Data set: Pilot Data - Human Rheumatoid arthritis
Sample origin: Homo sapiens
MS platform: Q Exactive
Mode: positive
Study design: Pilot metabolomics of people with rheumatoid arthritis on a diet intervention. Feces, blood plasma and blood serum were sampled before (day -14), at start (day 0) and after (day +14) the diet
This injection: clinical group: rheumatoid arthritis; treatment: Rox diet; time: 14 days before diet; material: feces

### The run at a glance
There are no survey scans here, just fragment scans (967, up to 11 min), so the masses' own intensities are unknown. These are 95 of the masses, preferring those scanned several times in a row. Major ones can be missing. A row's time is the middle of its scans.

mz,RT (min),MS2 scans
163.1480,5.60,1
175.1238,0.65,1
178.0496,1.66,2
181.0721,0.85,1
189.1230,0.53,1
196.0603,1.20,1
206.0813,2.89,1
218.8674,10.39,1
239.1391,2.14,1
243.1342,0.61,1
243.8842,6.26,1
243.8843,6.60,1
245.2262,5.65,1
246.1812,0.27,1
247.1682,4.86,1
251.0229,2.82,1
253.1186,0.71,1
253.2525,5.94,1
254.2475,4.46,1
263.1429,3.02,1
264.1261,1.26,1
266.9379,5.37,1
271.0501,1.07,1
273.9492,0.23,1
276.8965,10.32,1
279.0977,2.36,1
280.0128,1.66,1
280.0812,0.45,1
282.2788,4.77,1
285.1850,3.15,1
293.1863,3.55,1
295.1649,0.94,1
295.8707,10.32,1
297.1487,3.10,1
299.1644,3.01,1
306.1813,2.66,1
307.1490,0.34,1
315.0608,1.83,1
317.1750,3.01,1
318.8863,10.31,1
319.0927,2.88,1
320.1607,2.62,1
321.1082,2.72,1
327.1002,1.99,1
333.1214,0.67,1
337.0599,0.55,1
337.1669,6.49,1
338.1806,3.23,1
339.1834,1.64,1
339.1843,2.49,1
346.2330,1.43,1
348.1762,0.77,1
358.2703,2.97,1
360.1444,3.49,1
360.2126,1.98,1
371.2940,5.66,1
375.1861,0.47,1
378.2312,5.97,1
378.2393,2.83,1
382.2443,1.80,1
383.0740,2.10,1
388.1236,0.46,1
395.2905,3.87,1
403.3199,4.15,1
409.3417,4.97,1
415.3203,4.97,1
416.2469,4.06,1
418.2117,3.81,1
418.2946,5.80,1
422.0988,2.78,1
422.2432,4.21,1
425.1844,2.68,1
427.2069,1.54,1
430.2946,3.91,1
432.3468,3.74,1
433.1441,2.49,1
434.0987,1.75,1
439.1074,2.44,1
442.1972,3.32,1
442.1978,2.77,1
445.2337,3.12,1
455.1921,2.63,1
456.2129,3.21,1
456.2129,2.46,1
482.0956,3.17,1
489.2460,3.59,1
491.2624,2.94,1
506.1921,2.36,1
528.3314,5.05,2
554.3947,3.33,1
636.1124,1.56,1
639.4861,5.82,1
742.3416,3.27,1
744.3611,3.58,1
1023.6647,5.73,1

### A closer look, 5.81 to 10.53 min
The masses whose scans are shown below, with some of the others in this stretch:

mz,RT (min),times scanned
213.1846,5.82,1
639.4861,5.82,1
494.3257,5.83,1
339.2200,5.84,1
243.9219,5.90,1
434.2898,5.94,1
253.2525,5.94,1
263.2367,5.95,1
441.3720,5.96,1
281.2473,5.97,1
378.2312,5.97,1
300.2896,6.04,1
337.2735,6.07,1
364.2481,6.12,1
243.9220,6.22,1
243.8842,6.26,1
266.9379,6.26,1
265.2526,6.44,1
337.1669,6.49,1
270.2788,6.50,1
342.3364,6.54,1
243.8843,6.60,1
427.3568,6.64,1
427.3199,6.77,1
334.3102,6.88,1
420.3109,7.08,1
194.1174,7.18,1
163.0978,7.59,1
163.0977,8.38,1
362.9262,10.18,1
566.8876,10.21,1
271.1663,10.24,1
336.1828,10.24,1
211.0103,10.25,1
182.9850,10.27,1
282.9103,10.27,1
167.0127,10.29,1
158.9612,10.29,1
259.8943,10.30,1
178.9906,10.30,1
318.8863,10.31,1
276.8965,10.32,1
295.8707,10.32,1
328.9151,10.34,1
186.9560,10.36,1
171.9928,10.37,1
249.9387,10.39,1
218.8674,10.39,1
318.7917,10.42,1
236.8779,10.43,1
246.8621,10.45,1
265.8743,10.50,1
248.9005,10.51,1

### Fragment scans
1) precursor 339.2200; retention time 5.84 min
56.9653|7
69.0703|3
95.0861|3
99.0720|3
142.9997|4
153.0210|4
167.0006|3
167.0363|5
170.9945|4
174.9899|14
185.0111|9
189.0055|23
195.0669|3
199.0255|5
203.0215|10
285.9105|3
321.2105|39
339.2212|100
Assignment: Likely metal adduct ion.

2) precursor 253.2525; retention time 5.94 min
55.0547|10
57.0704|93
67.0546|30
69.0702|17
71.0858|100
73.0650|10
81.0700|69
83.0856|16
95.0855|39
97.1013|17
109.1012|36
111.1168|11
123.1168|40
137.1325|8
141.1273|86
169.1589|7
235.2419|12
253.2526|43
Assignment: Composition C17H33O+; not identified further. Class: Fatty Acyls.
Peak formulas, by exact mass:
- 253.2526 C17H33O+ precursor
- 235.2419 C17H31+
- 169.1589 C11H21O+
- 141.1273 C9H17O+
- 137.1325 C10H17+
- 123.1168 C9H15+
- 111.1168 C8H15+
- 109.1012 C8H13+
- 97.1013 C7H13+
- 95.0855 C7H11+
- 83.0856 C6H11+
- 81.0700 C6H9+
- 73.0650 C4H9O+
- 71.0858 C5H11+
- 69.0702 C5H9+
- 67.0546 C5H7+
- 57.0704 C4H9+
- 55.0547 C4H7+

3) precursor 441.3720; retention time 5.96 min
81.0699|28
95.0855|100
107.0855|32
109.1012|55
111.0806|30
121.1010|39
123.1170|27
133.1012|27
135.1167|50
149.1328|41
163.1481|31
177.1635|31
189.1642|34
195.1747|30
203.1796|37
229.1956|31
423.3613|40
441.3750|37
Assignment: Composition C30H49O2+; not identified further. Class: Prenol lipids.
Peak formulas, by exact mass:
- 441.3750 C30H49O2+ precursor
- 423.3613 C30H47O+
- 229.1956 C17H25+
- 203.1796 C15H23+
- 195.1747 C13H23O+
- 189.1642 C14H21+
- 177.1635 C13H21+
- 163.1481 C12H19+
- 149.1328 C11H17+
- 135.1167 C10H15+
- 133.1012 C10H13+
- 123.1170 C9H15+
- 121.1010 C9H13+
- 111.0806 C7H11O+
- 109.1012 C8H13+
- 107.0855 C8H11+
- 95.0855 C7H11+
- 81.0699 C6H9+

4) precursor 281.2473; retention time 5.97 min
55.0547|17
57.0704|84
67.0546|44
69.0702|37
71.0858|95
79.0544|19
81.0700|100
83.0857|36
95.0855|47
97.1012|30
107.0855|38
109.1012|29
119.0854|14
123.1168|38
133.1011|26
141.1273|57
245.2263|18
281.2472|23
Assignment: Composition C18H33O2+; not identified further. Class: Fatty Acyls.
Peak formulas, by exact mass:
- 281.2472 C18H33O2+ precursor
- 245.2263 C18H29+
- 141.1273 C9H17O+
- 133.1011 C10H13+
- 123.1168 C9H15+
- 119.0854 C9H11+
- 109.1012 C8H13+
- 107.0855 C8H11+
- 97.1012 C7H13+
- 95.0855 C7H11+
- 83.0857 C6H11+
- 81.0700 C6H9+
- 79.0544 C6H7+
- 71.0858 C5H11+
- 69.0702 C5H9+
- 67.0546 C5H7+
- 57.0704 C4H9+
- 55.0547 C4H7+

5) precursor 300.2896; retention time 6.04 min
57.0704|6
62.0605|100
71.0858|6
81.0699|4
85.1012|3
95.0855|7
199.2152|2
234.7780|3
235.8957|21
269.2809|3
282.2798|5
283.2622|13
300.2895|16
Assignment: Palmitoylethanolamide, C18H37NO2, [M+H]+, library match (level 2). SMILES CCCCCCCCCCCCCCCC(=O)NCCO Lipid shorthand: NAE 16:0. Branching and double-bond position are not determined by this spectrum. Belongs to Carboximidic acids and derivatives.
Peak formulas, by exact mass:
- 300.2895 C18H38NO2+ precursor
- 283.2622 C18H35O2+
- 282.2798 C18H36NO+
- 95.0855 C7H11+
- 85.1012 C6H13+
- 81.0699 C6H9+
- 71.0858 C5H11+
- 62.0605 C2H8NO+
- 57.0704 C4H9+

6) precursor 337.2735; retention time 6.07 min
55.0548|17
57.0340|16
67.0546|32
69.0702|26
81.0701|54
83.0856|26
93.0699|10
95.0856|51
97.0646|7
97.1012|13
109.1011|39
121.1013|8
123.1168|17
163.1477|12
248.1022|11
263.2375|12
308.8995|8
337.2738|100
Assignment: Tentatively the lipid MG 18:2 (C21H38O4, [M+H-H2O]+).
Peak formulas, by exact mass:
- 337.2738 C21H37O3+ precursor
- 263.2375 C18H31O+
- 163.1477 C12H19+
- 123.1168 C9H15+
- 121.1013 C9H13+
- 109.1011 C8H13+
- 97.1012 C7H13+
- 97.0646 C6H9O+
- 95.0856 C7H11+
- 93.0699 C7H9+
- 83.0856 C6H11+
- 81.0701 C6H9+
- 69.0702 C5H9+
- 67.0546 C5H7+
- 57.0340 C3H5O+
- 55.0548 C4H7+

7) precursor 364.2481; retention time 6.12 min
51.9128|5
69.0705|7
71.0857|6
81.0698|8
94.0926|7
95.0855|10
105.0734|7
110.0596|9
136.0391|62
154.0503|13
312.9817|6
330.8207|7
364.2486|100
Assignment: Tentatively 2-hydroxy-5-(tetradecanoylamino)benzoic acid, CCCCCCCCCCCCCC(=O)Nc1ccc(O)c(C(=O)O)c1 or a related isomer (C21H33NO4, [M+H]+).
Peak formulas, by exact mass:
- 364.2486 C21H34NO4+ precursor
- 154.0503 C7H8NO3+
- 136.0391 C7H6NO2+
- 110.0596 C6H8NO+
- 95.0855 C7H11+
- 81.0698 C6H9+
- 71.0857 C5H11+
- 69.0705 C5H9+

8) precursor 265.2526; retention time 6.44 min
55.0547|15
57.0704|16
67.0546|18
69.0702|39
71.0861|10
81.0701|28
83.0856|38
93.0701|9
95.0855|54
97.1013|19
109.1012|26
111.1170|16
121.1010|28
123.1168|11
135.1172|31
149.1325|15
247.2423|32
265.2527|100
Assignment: FA 18:1, C18H34O2, [M+H-H2O]+ (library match). (fatty acid).
Peak formulas, by exact mass:
- 265.2527 C18H33O+ precursor
- 247.2423 C18H31+
- 149.1325 C11H17+
- 135.1172 C10H15+
- 123.1168 C9H15+
- 121.1010 C9H13+
- 111.1170 C8H15+
- 109.1012 C8H13+
- 97.1013 C7H13+
- 95.0855 C7H11+
- 93.0701 C7H9+
- 83.0856 C6H11+
- 81.0701 C6H9+
- 71.0861 C5H11+
- 69.0702 C5H9+
- 67.0546 C5H7+
- 57.0704 C4H9+
- 55.0547 C4H7+

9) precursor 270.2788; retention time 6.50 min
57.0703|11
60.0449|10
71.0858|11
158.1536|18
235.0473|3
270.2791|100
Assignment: C17H36NO+; most likely C17H35NO as [M+H]+. No structure assigned.
Candidates for C17H35NO [M+H]+, with the chance of each:
- 7-methyl-N-octyloctanamide, CCCCCCCCNC(=O)CCCCCC(C)C 12%
- Capsi-amide, CC(=O)NCCCCCCCCCCCCC(C)C 6%
- none of these 82%
Peak formulas, by exact mass:
- 270.2791 C17H36NO+ precursor
- 158.1536 C9H20NO+
- 71.0858 C5H11+
- 60.0449 C2H6NO+
- 57.0703 C4H9+

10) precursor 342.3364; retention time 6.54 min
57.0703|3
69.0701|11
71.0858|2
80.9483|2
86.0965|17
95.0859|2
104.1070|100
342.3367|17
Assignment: C21H44NO2+; most likely C21H43NO2 as [M+H]+. No structure assigned.
Peak formulas, by exact mass:
- 342.3367 C21H44NO2+ precursor
- 104.1070 C5H14NO+
- 86.0965 C5H12N+
- 69.0701 C5H9+

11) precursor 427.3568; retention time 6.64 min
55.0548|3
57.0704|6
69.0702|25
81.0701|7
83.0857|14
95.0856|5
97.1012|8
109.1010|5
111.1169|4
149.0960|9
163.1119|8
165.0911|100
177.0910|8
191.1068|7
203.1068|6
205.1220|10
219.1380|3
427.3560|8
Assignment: Composition C29H47O2+; not identified further. Class: Prenol lipids.
Peak formulas, by exact mass:
- 427.3560 C29H47O2+ precursor
- 205.1220 C13H17O2+
- 203.1068 C13H15O2+
- 191.1068 C12H15O2+
- 177.0910 C11H13O2+
- 165.0911 C10H13O2+
- 163.1119 C11H15O+
- 149.0960 C10H13O+
- 109.1010 C8H13+
- 97.1012 C7H13+
- 95.0856 C7H11+
- 83.0857 C6H11+
- 81.0701 C6H9+
- 69.0702 C5H9+
- 57.0704 C4H9+

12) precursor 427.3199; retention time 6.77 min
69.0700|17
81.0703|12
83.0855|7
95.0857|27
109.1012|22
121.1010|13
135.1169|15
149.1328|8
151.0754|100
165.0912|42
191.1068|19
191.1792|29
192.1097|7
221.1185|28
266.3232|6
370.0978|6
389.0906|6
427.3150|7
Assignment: Composition C28H43O3+; not identified further. A better scan would help confirm this.
Candidates for C28H42O3 [M+H]+, with the chance of each:
- CC(C)=CCCC(C)=CCCC(C)=CCCC(C)(O)CCC1=CC(=O)C(C)=C(C)C1=O 10%
- 13'-Hydroxy-gamma-tocotrienol, CC(=CCCC(C)=CCCC(C)=CCCC1(C)CCc2cc(O)c(C)c(C)c2O1)CO 7%
- CC(C)=CCCC(C)=CCCC(C)=CCCC1(C)CC(O)c2cc(O)c(C)c(C)c2O1 4%
- CC(C)=CCCC(C)=CCCC(C)=CCCC1(C)CCc2c(C)c(OO)cc(C)c2O1 4%
- none of these 75%
Peak formulas, by exact mass:
- 191.1792 C14H23+
- 191.1068 C12H15O2+
- 165.0912 C10H13O2+
- 151.0754 C9H11O2+
- 149.1328 C11H17+
- 135.1169 C10H15+
- 121.1010 C9H13+
- 109.1012 C8H13+
- 95.0857 C7H11+
- 83.0855 C6H11+
- 81.0703 C6H9+
- 69.0700 C5H9+

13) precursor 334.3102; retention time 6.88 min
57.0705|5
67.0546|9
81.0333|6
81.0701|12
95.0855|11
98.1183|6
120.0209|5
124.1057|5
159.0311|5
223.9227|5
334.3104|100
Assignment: Composition C22H40NO+; not identified further.
Peak formulas, by exact mass:
- 334.3104 C22H40NO+ precursor
- 95.0855 C7H11+
- 81.0701 C6H9+
- 81.0333 C5H5O+
- 67.0546 C5H7+
- 57.0705 C4H9+

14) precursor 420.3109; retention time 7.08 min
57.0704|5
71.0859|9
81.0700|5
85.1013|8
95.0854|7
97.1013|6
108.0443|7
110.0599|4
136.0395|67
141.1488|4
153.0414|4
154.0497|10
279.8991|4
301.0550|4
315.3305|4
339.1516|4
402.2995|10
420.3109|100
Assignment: Composition C25H42NO4+; not identified further.
Peak formulas, by exact mass:
- 420.3109 C25H42NO4+ precursor
- 402.2995 C25H40NO3+
- 154.0497 C7H8NO3+
- 136.0395 C7H6NO2+
- 110.0599 C6H8NO+
- 108.0443 C6H6NO+
- 97.1013 C7H13+
- 95.0854 C7H11+
- 85.1013 C6H13+
- 81.0700 C6H9+
- 71.0859 C5H11+
- 57.0704 C4H9+

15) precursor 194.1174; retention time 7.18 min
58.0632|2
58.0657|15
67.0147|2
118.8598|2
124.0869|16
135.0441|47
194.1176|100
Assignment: C11H16NO2+; most likely C11H15NO2 as [M+H]+. No structure assigned.
Candidates for C11H15NO2 [M+H]+, with the chance of each:
- pentyl pyridine-4-carboxylate, CCCCCOC(=O)c1ccncc1 11%
- none of these 89%
Peak formulas, by exact mass:
- 194.1176 C11H16NO2+ precursor
- 135.0441 C8H7O2+
- 58.0657 C3H8N+

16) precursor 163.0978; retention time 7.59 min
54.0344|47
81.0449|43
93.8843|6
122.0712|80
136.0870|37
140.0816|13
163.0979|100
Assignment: Composition C8H11N4+; not identified further.
Peak formulas, by exact mass:
- 163.0979 C8H11N4+ precursor
- 136.0870 C7H10N3+
- 122.0712 C6H8N3+
- 81.0449 C4H5N2+
- 54.0344 C3H4N+

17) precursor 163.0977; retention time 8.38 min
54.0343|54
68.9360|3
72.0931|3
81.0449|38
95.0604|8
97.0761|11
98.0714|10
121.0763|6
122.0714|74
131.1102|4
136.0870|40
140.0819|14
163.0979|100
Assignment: Composition C8H11N4+; not identified further.
Peak formulas, by exact mass:
- 163.0979 C8H11N4+ precursor
- 136.0870 C7H10N3+
- 122.0714 C6H8N3+
- 121.0763 C7H9N2+
- 98.0714 C4H8N3+
- 97.0761 C5H9N2+
- 95.0604 C5H7N2+
- 81.0449 C4H5N2+
- 54.0343 C3H4N+

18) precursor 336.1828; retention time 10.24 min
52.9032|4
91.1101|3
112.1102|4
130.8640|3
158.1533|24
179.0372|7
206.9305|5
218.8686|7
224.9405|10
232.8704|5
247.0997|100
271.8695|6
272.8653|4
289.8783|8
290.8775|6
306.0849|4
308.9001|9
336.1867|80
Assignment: Formula candidates: C15H30NO5S+, score 0.11.

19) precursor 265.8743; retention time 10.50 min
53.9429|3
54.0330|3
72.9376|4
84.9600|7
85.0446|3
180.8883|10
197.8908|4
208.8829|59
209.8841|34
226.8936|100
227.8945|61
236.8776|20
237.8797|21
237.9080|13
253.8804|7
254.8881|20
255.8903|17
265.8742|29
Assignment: Likely inorganic or metal-containing ion.

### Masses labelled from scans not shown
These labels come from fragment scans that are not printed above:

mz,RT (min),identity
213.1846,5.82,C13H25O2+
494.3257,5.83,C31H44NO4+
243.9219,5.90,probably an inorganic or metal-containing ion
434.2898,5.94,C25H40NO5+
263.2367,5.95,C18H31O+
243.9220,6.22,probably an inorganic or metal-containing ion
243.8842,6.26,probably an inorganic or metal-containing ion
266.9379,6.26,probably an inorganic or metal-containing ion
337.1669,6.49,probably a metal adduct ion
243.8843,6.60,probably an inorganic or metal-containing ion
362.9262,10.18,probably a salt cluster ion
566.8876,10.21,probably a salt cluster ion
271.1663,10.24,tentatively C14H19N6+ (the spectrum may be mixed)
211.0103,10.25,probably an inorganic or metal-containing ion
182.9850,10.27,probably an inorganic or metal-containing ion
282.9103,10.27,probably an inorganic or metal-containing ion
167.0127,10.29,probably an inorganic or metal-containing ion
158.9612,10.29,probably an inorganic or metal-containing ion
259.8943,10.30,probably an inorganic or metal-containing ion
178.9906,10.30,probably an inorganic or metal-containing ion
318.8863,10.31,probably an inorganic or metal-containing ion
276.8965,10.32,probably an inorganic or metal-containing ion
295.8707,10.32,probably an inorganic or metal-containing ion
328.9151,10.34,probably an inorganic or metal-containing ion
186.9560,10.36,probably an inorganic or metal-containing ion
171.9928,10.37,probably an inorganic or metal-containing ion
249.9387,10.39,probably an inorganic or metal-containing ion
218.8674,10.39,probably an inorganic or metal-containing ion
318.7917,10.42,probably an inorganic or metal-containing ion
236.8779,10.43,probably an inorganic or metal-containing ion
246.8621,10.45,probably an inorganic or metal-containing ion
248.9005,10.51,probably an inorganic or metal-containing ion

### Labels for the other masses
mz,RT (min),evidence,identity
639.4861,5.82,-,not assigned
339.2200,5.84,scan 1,probably a metal adduct ion
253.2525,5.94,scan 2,C17H33O+
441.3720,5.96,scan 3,C30H49O2+
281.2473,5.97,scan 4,C18H33O2+
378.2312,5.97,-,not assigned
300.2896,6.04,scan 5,"putatively Palmitoylethanolamide or an isomer, C18H37NO2 [M+H]+"
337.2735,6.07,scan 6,"tentatively MG 18:2, C21H38O4 [M+H-H2O]+"
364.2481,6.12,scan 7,"tentatively 2-hydroxy-5-(tetradecanoylamino)benzoic acid or an isomer, C21H33NO4 [M+H]+"
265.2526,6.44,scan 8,"putatively FA 18:1, C18H34O2 [M+H-H2O]+"
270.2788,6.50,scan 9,probably C17H35NO [M+H]+
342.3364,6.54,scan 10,probably C21H43NO2 [M+H]+
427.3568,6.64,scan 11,C29H47O2+
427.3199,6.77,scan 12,probably C28H43O3+
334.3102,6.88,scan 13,C22H40NO+
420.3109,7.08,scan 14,C25H42NO4+
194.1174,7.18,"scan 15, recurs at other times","probably C11H15NO2 [M+H]+ (perhaps background, or a peak's tail)"
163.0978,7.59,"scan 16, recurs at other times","C8H11N4+ (perhaps background, or a peak's tail)"
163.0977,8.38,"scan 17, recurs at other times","C8H11N4+ (perhaps background, or a peak's tail)"
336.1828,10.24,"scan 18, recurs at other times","not assigned (perhaps background, or a peak's tail)"
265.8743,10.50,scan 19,probably an inorganic or metal-containing ion